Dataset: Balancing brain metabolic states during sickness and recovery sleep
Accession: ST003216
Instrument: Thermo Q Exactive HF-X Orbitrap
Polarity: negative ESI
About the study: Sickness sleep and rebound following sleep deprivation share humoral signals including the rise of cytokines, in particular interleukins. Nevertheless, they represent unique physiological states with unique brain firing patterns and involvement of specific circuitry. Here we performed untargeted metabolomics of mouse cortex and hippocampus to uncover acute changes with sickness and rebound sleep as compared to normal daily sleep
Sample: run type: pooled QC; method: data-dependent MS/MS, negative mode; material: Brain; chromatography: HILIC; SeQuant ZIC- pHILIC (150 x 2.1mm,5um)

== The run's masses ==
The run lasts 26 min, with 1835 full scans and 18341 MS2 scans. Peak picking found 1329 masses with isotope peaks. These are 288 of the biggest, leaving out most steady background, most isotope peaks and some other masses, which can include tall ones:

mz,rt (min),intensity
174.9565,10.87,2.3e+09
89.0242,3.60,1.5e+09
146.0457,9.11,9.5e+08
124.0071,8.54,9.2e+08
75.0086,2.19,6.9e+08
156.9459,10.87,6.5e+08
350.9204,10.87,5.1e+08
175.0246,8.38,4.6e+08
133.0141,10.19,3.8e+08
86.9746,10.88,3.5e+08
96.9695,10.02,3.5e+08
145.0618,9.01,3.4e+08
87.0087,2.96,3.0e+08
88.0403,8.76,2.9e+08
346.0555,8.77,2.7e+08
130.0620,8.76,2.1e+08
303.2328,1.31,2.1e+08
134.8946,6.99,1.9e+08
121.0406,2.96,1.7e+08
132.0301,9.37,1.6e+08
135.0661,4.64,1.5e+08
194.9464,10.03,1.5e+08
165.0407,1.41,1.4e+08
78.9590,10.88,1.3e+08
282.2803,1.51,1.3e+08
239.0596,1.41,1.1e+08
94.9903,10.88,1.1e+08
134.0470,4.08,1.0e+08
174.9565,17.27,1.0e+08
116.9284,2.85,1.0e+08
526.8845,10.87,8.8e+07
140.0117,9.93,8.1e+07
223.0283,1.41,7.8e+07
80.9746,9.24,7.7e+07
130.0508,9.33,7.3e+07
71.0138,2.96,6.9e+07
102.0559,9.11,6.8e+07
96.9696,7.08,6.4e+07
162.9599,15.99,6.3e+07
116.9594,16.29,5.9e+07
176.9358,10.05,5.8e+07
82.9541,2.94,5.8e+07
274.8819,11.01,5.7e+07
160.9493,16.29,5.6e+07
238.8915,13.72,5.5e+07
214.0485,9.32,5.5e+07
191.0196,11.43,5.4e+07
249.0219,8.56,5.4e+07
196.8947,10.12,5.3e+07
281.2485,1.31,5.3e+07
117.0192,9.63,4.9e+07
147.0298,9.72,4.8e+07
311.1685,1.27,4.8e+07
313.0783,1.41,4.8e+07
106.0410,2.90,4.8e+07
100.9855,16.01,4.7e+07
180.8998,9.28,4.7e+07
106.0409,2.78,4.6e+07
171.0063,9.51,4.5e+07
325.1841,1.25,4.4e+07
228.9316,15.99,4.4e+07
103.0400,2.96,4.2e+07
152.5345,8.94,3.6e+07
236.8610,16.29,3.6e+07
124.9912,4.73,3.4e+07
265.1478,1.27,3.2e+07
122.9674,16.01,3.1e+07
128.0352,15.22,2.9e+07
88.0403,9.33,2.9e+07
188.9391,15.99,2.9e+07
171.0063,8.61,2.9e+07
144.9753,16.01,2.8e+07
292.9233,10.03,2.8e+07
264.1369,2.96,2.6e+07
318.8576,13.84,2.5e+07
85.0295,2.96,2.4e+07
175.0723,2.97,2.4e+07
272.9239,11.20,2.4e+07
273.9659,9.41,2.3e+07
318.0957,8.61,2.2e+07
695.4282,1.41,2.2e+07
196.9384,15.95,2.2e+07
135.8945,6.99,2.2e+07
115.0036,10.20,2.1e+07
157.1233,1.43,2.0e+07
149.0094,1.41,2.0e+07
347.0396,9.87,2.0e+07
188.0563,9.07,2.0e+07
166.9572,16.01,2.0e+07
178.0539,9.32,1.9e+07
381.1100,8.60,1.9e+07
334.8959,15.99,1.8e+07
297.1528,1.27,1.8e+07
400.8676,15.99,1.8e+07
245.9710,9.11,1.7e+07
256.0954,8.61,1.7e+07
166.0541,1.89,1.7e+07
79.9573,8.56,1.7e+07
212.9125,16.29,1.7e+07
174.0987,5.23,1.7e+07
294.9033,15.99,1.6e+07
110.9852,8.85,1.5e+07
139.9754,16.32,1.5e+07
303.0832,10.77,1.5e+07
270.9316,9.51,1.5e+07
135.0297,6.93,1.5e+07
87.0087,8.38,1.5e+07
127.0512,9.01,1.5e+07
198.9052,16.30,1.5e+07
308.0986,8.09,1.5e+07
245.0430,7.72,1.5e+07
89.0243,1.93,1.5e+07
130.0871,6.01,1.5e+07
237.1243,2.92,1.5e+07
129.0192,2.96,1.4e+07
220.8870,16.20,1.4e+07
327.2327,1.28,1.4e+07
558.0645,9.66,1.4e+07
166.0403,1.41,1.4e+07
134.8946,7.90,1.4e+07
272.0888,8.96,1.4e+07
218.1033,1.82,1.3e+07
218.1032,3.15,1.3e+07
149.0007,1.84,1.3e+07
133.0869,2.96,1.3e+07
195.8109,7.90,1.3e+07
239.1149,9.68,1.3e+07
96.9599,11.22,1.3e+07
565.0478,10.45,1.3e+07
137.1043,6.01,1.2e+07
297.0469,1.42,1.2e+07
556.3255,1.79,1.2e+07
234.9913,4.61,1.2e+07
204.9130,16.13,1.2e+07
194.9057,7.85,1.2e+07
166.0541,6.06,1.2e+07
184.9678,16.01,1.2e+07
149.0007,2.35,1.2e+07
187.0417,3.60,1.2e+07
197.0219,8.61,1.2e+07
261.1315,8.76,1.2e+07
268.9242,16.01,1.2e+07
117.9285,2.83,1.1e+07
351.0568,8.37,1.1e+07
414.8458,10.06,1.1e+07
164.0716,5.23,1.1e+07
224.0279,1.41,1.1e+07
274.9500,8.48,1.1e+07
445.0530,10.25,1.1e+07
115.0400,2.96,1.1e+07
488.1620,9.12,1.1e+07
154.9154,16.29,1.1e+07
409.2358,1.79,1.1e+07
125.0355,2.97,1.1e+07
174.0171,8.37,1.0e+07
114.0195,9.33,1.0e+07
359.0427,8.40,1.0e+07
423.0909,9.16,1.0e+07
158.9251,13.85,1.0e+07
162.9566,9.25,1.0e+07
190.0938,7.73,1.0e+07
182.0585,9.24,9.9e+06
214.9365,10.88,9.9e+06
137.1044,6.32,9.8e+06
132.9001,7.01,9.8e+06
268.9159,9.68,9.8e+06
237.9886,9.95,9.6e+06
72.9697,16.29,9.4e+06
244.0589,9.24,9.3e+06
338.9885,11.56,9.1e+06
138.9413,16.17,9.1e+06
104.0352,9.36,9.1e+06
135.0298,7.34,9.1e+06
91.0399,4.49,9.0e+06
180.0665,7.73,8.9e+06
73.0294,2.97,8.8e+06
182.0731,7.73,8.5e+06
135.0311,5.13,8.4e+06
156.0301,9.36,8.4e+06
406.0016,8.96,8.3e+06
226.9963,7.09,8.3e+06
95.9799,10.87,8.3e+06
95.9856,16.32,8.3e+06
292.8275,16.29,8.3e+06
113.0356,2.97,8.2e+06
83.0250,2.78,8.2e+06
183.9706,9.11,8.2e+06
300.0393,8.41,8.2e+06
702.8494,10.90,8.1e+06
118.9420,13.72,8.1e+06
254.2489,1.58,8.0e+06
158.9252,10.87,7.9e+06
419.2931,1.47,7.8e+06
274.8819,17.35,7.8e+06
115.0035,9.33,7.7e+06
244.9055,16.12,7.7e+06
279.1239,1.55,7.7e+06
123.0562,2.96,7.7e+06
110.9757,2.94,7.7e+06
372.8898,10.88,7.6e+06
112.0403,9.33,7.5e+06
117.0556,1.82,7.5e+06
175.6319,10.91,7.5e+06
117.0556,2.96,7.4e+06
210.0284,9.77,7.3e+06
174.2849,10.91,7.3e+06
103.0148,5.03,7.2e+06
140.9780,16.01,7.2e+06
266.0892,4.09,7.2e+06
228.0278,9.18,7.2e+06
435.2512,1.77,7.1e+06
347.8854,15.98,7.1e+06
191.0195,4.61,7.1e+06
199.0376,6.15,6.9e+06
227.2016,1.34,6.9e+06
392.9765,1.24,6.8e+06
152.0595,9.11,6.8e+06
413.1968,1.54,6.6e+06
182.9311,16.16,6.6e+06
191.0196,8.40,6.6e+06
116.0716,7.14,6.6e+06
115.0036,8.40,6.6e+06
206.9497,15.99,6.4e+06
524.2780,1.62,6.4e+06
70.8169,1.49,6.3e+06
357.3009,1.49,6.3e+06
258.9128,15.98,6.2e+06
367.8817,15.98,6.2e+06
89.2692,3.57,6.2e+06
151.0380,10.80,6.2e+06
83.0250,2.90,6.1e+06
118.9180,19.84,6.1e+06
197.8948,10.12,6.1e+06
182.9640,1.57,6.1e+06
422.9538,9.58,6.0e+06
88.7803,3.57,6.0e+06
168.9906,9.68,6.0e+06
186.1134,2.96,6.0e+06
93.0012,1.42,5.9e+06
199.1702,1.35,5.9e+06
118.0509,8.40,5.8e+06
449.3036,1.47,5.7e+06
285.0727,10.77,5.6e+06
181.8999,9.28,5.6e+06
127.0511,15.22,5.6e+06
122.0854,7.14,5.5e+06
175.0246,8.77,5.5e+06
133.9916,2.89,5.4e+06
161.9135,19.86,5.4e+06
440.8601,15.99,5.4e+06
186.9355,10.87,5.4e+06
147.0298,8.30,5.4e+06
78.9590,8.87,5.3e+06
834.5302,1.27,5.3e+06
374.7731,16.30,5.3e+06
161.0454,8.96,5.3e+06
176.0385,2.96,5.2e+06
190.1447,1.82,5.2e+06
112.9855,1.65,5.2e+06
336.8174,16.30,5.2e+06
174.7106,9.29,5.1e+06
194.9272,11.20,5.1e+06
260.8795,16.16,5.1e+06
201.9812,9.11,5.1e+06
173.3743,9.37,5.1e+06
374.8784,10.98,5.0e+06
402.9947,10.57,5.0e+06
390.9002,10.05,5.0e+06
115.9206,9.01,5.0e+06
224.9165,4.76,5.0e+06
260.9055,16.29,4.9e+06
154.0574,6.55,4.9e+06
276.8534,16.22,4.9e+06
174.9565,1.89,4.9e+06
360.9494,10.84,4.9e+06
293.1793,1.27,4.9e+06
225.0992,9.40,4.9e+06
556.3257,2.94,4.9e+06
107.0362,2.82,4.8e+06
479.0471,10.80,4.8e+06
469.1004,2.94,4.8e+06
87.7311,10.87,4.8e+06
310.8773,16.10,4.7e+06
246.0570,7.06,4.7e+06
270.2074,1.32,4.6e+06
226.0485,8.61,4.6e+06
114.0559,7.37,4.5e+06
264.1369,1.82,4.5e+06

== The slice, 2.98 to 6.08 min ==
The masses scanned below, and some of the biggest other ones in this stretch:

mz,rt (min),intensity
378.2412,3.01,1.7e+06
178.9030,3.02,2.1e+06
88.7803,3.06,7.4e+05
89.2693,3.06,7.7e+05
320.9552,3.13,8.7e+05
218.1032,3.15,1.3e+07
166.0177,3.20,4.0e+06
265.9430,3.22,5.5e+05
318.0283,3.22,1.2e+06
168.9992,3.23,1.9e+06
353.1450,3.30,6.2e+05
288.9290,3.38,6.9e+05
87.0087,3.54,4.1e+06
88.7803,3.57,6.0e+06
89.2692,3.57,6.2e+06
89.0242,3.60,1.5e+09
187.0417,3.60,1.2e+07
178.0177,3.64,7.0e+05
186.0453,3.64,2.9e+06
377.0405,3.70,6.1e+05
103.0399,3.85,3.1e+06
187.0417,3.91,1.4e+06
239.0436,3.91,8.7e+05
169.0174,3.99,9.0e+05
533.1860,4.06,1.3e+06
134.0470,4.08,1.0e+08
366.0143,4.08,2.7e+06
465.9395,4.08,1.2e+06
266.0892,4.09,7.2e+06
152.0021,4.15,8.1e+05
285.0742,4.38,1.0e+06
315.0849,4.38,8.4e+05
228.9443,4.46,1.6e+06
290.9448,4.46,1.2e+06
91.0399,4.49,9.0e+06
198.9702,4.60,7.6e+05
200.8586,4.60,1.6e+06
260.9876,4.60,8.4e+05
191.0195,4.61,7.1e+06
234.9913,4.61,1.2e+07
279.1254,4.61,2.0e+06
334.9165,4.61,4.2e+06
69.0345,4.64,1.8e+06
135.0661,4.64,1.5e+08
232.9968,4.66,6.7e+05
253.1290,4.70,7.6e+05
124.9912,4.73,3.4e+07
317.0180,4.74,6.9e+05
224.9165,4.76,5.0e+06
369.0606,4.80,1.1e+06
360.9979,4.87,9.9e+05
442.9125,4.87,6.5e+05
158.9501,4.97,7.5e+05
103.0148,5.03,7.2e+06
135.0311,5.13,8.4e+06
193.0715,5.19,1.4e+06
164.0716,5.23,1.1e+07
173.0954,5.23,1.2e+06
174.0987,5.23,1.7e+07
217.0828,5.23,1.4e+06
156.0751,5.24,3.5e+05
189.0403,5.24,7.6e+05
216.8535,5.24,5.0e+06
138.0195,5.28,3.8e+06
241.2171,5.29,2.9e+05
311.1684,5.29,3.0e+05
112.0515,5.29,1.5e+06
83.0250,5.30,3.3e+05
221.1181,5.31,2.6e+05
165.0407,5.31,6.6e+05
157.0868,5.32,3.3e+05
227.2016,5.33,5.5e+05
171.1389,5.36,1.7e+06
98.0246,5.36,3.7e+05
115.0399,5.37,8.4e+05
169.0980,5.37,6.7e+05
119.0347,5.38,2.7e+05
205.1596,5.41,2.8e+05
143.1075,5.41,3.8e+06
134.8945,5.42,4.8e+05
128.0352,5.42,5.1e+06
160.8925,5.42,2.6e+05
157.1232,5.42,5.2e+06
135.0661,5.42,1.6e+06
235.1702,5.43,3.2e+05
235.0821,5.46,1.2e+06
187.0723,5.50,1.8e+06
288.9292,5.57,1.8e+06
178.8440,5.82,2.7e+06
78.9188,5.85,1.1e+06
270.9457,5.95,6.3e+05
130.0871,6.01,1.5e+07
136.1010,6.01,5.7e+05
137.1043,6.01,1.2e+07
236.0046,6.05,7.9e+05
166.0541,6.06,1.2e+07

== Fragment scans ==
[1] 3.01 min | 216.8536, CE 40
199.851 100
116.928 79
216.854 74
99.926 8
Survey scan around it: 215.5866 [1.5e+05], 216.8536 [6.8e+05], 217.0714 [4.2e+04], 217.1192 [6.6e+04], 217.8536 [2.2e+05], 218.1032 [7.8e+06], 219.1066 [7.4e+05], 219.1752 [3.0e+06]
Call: Reads as inorganic or metal-containing ion. Confidence 0.80.

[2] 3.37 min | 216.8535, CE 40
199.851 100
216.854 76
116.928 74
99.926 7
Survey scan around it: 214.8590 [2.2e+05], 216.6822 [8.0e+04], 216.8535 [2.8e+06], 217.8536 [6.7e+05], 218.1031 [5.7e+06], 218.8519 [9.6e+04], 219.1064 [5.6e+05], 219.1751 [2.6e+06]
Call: Reads as inorganic or metal-containing ion. Confidence 0.80.

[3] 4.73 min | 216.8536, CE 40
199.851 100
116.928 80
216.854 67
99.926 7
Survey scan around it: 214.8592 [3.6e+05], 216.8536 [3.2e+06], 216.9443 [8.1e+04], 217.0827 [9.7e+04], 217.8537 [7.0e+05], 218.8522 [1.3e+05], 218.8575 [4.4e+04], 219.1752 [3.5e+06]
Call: Reads as inorganic or metal-containing ion. Confidence 0.80.

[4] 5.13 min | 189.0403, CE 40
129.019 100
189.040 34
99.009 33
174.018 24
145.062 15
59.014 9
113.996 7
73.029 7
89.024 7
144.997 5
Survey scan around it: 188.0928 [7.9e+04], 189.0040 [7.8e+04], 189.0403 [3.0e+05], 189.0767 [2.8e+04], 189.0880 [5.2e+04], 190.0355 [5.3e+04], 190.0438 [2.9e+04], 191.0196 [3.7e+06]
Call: Composition C7H9O6-; not identified further. Confidence 1.00.
Peak assignments: 189.040: C7H9O6- (precursor) | 174.018: C6H6O6-• | 129.019: C5H5O4- (loss of C2H4O2) | 99.009: C4H3O3- (loss of C3H6O3) | 89.024: C3H5O3- | 73.029: C3H5O2- | 59.014: C2H3O2-

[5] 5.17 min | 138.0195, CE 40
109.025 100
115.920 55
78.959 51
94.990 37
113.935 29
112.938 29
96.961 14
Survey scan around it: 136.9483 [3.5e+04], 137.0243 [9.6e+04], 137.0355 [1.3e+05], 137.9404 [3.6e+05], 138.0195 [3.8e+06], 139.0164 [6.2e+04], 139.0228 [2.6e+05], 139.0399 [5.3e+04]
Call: Best ion formula, uncertain: C6H4NO3-. This spectrum alone may not be enough to confirm it. Some main peaks are unassigned, so the spectrum may be mixed.

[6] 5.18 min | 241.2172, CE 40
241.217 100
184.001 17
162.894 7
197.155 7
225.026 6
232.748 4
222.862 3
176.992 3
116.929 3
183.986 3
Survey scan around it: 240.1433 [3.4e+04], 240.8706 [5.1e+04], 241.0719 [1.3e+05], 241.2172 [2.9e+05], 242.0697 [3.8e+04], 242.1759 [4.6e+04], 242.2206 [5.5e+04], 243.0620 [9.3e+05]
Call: Ion C15H29O2-, likely [M-H]- of C15H30O2; structure open.

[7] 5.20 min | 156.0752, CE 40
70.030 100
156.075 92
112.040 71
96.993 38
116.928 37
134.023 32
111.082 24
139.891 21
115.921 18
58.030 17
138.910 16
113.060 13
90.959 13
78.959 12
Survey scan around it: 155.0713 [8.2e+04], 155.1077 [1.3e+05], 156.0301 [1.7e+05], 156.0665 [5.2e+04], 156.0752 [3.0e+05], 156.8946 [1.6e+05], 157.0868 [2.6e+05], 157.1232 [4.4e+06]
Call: Small ions: 58.030 C2H4NO-. Formula: undetermined. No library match.

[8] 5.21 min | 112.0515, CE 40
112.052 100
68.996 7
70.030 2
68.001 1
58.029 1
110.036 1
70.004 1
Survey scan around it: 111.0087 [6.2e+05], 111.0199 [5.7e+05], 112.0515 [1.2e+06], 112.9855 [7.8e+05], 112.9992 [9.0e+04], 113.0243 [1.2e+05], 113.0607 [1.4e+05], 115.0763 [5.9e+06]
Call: Composition C4H6N3O-; not identified further.

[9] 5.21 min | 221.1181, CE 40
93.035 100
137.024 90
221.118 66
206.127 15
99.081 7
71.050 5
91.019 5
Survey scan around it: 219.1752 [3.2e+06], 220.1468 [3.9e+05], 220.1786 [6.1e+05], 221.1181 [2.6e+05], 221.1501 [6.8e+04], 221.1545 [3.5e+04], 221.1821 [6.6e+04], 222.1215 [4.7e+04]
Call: [M-H]- of C13H18O3; a weak lead is Hexyl salicylate, CCCCCCOC(=O)c1ccccc1O or something close to it. Confidence 0.51.
Peak assignments: 221.118: C13H17O3- (precursor) | 137.024: C7H5O3- (loss of C6H12) | 99.081: C6H11O- | 93.035: C6H5O- | 71.050: C4H7O-
Chance of each structure for C13H18O3 [M-H]-: Hexyl salicylate, CCCCCCOC(=O)c1ccccc1O 39% | not listed 61%

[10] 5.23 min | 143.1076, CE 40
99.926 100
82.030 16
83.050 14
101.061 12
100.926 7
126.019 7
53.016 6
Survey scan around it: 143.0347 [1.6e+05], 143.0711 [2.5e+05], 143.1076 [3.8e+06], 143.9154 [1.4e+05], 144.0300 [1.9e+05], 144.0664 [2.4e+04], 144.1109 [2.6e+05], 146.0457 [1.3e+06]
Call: Ion C8H15O2-, likely [M-H]- of C8H16O2; structure open. Some main peaks are unassigned, so the spectrum may be mixed.

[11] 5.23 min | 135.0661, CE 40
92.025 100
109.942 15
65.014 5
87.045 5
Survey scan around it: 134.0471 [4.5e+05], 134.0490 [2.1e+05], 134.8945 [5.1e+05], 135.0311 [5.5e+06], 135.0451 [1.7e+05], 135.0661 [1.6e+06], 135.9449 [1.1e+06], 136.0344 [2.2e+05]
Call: Composition C5H11O4-; not identified further. The spectrum may be mixed.

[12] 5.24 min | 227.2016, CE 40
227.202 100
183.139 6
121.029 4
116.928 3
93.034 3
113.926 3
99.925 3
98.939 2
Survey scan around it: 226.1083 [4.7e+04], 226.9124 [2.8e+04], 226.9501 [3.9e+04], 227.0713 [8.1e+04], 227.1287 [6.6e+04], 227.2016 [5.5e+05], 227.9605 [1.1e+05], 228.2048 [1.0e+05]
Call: Ion C14H27O2-, likely [M-H]- of C14H28O2; structure open.

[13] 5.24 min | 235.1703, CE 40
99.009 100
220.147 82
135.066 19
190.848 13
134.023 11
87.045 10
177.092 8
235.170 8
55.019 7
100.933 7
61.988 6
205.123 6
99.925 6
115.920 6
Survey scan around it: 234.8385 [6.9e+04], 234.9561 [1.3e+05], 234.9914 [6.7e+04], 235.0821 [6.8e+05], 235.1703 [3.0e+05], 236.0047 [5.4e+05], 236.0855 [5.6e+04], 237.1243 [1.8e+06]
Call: Ion C15H23O2-, likely [M-H]- of C15H24O2; structure open. Some main peaks are unassigned, so the spectrum may be mixed. The spectrum may be mixed.

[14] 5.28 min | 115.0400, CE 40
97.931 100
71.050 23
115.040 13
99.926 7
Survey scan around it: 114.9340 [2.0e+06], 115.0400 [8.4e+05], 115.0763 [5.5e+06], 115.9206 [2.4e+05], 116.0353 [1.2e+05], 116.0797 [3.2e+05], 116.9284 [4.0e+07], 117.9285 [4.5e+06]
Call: Ion C5H7O3-, likely [M-H]- of C5H8O3; structure open. The spectrum may be mixed.

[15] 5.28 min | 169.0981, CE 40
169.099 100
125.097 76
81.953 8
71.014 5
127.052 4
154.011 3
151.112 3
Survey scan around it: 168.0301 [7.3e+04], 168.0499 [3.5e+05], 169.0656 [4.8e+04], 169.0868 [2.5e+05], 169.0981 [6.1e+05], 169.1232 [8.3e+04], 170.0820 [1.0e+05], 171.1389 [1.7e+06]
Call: Composition C8H13N2O2-; not identified further.

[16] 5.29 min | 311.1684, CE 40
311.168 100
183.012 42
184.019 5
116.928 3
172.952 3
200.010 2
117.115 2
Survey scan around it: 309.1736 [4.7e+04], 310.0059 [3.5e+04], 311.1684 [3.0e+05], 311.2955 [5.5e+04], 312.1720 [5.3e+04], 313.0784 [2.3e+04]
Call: Best ion formula, uncertain: C17H27O3S-. Confidence 0.70.
Peak assignments: 311.168: C17H27O3S- (precursor) | 184.019: C8H8O3S-• | 183.012: C8H7O3S-
Chance of each structure for C17H28O3S [M-H]-: 4-undecan-3-ylbenzenesulfonic acid, CCCCCCCCC(CC)c1ccc(S(=O)(=O)O)cc1 20% | C11-LAS, CCCCCCC(CCCC)c1ccc(S(=O)(=O)O)cc1 11% | 4-undecylbenzenesulfonic acid, CCCCCCCCCCCc1ccc(S(=O)(=O)O)cc1 8% | 4-undecan-2-ylbenzenesulfonic acid, CCCCCCCCCC(C)c1ccc(S(=O)(=O)O)cc1 3% | not listed 58%

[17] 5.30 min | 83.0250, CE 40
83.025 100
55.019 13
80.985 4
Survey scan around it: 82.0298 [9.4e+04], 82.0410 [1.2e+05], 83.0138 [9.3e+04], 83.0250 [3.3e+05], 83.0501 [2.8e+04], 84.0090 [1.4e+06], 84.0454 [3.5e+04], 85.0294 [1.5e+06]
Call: Composition C3H3N2O-; not identified further. A better scan would help confirm this.

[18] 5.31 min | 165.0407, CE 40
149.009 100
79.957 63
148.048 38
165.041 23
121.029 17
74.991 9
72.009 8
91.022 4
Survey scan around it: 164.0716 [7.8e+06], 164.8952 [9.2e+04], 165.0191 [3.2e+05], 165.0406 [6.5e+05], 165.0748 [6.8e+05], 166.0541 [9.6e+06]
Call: Best ion formula, uncertain: C5H9O6-. This spectrum alone may not be enough to confirm it. The spectrum may be mixed.

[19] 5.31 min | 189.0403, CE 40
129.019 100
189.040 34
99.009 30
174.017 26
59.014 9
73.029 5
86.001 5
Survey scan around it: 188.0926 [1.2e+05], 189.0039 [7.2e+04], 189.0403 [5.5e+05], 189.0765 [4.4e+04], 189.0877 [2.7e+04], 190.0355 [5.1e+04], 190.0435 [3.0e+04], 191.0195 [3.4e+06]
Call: Composition C7H9O6-; not identified further. Confidence 1.00.
Peak assignments: 189.040: C7H9O6- (precursor) | 174.017: C6H6O6-• | 129.019: C5H5O4- (loss of C2H4O2) | 99.009: C4H3O3- (loss of C3H6O3) | 73.029: C3H5O2- | 59.014: C2H3O2-

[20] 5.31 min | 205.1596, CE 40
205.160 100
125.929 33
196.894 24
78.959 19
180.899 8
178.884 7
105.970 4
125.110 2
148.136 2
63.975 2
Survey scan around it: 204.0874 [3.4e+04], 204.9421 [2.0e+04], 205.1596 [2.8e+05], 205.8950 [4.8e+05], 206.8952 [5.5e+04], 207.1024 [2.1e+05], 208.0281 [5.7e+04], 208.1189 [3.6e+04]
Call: Best ion formula, uncertain: C14H21O-. This spectrum alone may not be enough to confirm it.

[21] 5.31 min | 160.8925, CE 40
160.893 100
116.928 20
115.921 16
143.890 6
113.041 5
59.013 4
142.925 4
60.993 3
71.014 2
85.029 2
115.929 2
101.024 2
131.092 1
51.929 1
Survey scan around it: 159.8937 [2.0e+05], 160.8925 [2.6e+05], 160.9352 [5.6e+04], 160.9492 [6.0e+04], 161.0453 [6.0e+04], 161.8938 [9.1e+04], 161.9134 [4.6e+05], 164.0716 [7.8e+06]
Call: Formula: undetermined. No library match. The spectrum may be mixed.

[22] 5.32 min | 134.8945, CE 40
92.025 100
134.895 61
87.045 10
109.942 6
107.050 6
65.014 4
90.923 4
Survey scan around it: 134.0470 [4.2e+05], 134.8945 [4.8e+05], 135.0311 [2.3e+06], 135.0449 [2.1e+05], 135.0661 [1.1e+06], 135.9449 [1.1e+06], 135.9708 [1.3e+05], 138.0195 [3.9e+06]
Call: Formula: undetermined. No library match. The spectrum may be mixed.

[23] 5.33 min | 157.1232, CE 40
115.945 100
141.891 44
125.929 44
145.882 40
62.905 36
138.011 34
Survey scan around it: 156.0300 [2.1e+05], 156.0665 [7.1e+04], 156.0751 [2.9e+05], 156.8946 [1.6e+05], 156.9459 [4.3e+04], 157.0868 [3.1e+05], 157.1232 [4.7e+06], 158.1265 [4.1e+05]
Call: Best ion formula, uncertain: C9H17O2-. Some main peaks are unassigned, so the spectrum may be mixed.

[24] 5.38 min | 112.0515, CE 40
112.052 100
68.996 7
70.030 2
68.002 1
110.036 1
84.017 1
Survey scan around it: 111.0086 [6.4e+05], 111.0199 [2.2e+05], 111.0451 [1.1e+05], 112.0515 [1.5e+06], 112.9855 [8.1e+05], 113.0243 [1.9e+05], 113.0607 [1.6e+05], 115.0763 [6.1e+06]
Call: Composition C4H6N3O-; not identified further.

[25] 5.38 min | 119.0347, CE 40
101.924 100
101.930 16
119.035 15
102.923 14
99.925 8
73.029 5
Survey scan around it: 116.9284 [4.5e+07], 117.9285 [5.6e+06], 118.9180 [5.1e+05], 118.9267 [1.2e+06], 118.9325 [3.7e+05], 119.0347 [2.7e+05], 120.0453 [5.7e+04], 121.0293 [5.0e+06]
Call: Reads as inorganic or metal-containing ion. Confidence 0.80. The spectrum may be mixed.

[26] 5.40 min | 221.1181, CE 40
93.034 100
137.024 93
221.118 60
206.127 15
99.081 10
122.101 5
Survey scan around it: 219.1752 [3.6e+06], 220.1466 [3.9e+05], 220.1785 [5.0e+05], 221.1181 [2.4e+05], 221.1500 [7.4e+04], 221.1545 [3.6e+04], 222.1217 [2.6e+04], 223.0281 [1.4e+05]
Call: [M-H]- of C13H18O3; a weak lead is Hexyl salicylate, CCCCCCOC(=O)c1ccccc1O or something close to it. Confidence 0.51.
Peak assignments: 221.118: C13H17O3- (precursor) | 137.024: C7H5O3- (loss of C6H12) | 99.081: C6H11O- | 93.034: C6H5O-
Chance of each structure for C13H18O3 [M-H]-: Hexyl salicylate, CCCCCCOC(=O)c1ccccc1O 39% | not listed 61%

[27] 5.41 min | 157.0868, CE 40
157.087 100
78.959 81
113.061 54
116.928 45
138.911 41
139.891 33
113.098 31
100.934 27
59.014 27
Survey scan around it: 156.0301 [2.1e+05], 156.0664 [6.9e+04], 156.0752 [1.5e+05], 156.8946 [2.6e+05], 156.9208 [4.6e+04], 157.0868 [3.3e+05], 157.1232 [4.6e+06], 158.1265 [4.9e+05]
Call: Composition C8H13O3-; not identified further. The spectrum may be mixed.

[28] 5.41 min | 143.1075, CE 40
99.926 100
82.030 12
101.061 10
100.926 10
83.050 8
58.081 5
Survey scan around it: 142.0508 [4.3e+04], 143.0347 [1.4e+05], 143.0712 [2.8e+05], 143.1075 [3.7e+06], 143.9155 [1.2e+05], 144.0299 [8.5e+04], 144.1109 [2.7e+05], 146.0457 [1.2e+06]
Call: Ion C8H15O2-, likely [M-H]- of C8H16O2; structure open. Some main peaks are unassigned, so the spectrum may be mixed.

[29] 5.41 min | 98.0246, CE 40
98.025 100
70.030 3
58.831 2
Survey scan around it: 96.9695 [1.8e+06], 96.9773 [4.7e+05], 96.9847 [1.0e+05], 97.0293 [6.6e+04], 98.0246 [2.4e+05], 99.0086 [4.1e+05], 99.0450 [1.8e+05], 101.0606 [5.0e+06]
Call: Composition C4H4NO2-; not identified further. A better scan would help confirm this. Confidence 0.98.
Peak assignments: 98.025: C4H4NO2- (precursor) | 70.030: C3H4NO- (loss of CO)

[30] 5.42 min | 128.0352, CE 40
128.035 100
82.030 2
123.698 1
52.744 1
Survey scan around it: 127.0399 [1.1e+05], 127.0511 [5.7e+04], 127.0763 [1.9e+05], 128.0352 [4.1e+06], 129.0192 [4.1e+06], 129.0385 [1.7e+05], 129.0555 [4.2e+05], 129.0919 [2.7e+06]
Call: Composition C5H6NO3-; not identified further. A better scan would help confirm this. Confidence 0.98.
Peak assignments: 128.035: C5H6NO3- (precursor) | 82.030: C4H4NO- (loss of CH2O2)

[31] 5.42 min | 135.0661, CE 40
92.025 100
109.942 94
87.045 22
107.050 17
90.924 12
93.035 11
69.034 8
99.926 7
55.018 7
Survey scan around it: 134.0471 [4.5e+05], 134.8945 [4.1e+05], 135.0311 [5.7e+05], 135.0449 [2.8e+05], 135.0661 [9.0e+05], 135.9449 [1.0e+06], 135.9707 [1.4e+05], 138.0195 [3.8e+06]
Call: Composition C5H11O4-; not identified further. The spectrum may be mixed.

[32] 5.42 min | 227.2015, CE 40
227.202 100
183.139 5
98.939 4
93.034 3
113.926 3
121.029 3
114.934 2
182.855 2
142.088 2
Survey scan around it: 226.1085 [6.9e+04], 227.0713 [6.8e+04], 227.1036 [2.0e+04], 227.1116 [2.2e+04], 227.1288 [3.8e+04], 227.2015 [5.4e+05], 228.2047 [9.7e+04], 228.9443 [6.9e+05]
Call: Ion C14H27O2-, likely [M-H]- of C14H28O2; structure open.

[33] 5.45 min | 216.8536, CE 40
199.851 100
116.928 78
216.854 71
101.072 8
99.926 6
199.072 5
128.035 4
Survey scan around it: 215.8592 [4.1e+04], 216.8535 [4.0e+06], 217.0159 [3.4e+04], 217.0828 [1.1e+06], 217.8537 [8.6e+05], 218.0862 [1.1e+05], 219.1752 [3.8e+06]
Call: Reads as inorganic or metal-containing ion. Confidence 0.80.

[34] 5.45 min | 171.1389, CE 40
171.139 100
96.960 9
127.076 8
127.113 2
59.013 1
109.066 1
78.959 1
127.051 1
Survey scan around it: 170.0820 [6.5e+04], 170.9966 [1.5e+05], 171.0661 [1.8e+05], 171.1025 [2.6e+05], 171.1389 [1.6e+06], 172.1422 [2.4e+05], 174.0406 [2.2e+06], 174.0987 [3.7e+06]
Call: Ion C10H19O2-, likely [M-H]- of C10H20O2; structure open. Confidence 0.99.
Peak assignments: 171.139: C10H19O2- (precursor) | 127.113: C8H15O- (loss of C2H4O) | 127.076: C7H11O2- (loss of C3H8) | 109.066: C7H9O- | 59.013: C2H3O2-

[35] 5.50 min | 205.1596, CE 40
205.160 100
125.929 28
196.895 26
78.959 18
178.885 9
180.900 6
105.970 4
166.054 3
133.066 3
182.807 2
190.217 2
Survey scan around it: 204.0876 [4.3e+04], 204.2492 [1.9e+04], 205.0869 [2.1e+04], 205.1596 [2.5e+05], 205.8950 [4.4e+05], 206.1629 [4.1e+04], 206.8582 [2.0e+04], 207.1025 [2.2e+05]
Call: Best ion formula, uncertain: C14H21O-. This spectrum alone may not be enough to confirm it.

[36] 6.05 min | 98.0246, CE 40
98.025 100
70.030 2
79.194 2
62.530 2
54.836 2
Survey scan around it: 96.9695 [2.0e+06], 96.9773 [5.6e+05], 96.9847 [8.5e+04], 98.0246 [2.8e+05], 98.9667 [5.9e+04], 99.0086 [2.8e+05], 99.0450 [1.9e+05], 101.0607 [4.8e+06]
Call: Composition C4H4NO2-; not identified further. A better scan would help confirm this.

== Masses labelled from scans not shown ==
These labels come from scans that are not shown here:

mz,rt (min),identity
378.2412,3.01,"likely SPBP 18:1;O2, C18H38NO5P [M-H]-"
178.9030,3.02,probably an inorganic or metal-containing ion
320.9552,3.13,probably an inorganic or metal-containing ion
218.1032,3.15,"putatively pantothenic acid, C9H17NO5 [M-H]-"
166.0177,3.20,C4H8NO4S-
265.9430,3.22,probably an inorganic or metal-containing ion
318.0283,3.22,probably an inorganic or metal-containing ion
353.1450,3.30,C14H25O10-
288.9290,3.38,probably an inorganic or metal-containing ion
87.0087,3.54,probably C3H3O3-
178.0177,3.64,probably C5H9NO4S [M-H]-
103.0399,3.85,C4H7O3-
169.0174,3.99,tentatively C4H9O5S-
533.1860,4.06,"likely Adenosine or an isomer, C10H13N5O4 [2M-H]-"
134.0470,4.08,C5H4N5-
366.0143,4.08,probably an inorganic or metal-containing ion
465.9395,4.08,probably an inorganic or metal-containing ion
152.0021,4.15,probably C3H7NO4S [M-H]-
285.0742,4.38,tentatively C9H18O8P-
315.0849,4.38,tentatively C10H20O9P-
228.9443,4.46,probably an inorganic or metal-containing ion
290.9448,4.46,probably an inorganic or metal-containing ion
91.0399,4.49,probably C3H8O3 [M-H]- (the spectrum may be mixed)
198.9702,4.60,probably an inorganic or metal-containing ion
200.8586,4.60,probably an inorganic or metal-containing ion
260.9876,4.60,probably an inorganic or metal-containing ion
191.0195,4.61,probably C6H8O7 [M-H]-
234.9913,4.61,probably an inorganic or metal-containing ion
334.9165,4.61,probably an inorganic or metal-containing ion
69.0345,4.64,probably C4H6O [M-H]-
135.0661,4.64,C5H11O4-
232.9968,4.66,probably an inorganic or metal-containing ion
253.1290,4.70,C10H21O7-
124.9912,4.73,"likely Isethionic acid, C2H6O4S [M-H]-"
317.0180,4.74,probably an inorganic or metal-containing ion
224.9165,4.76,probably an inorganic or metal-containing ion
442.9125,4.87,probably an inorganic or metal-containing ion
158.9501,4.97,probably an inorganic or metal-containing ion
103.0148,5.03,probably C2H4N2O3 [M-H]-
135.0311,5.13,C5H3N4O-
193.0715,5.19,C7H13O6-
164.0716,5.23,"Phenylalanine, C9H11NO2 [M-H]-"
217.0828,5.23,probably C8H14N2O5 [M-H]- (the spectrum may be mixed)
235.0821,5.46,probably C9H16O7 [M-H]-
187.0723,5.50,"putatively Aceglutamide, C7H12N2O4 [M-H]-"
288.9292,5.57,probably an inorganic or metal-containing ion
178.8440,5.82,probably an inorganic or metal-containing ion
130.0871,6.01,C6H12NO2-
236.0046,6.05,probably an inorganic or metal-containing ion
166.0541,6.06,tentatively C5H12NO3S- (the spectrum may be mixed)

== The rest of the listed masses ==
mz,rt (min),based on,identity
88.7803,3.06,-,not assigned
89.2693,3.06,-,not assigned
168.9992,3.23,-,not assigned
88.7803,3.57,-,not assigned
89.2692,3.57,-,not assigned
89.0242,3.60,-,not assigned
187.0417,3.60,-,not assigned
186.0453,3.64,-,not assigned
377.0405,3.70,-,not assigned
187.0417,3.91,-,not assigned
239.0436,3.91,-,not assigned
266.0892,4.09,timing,probably [M-H]- of the molecule that gives 533.1860 (likely Adenosine or an isomer)
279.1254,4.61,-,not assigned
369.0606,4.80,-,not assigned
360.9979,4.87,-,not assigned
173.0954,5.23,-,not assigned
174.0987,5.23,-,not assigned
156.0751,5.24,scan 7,not assigned
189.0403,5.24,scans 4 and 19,C7H9O6-
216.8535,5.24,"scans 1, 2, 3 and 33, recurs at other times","probably an inorganic or metal-containing ion (perhaps background, or a peak's tail)"
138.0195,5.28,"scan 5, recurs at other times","tentatively C6H4NO3- (the spectrum may be mixed) (perhaps background, or a peak's tail)"
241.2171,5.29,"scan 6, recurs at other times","probably C15H30O2 [M-H]- (perhaps background, or a peak's tail)"
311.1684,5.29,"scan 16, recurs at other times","tentatively C17H27O3S- (perhaps background, or a peak's tail)"
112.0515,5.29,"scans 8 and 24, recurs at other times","probably C4H6N3O- (perhaps background, or a peak's tail)"
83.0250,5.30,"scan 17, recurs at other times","probably C3H3N2O- (perhaps background, or a peak's tail)"
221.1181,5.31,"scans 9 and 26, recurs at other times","tentatively Hexyl salicylate or an isomer, C13H18O3 [M-H]- (perhaps background, or a peak's tail)"
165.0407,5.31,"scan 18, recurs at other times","tentatively C5H9O6- (the spectrum may be mixed) (perhaps background, or a peak's tail)"
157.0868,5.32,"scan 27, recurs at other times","probably C8H13O3- (the spectrum may be mixed) (perhaps background, or a peak's tail)"
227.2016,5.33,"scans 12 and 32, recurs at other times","probably C14H28O2 [M-H]- (perhaps background, or a peak's tail)"
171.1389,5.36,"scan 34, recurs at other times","probably C10H20O2 [M-H]- (perhaps background, or a peak's tail)"
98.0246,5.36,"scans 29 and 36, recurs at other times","probably C4H4NO2- (perhaps background, or a peak's tail)"
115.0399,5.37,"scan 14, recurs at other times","probably C5H8O3 [M-H]- (the spectrum may be mixed) (perhaps background, or a peak's tail)"
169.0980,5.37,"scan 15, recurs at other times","probably C8H13N2O2- (perhaps background, or a peak's tail)"
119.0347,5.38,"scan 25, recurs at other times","probably an inorganic or metal-containing ion (perhaps background, or a peak's tail)"
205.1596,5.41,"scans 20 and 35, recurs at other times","tentatively C14H21O- (perhaps background, or a peak's tail)"
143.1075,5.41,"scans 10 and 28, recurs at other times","probably C8H16O2 [M-H]- (the spectrum may be mixed) (perhaps background, or a peak's tail)"
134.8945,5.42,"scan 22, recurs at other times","not assigned (perhaps background, or a peak's tail)"
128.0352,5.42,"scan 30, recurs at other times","probably C5H6NO3- (perhaps background, or a peak's tail)"
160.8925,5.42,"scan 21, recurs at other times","not assigned (perhaps background, or a peak's tail)"
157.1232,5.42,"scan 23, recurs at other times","tentatively C9H17O2- (the spectrum may be mixed) (perhaps background, or a peak's tail)"
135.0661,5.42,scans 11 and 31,probably C5H11O4- (the spectrum may be mixed)
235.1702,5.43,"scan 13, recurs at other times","probably C15H24O2 [M-H]- (the spectrum may be mixed) (perhaps background, or a peak's tail)"
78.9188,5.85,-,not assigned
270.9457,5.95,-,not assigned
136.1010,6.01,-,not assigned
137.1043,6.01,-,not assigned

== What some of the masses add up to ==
- At 4.06 min, 2 masses probably come from one molecule, likely Adenosine or an isomer (C10H13N5O4): 533.1860 [2M-H]- and 266.0892 [M-H]-.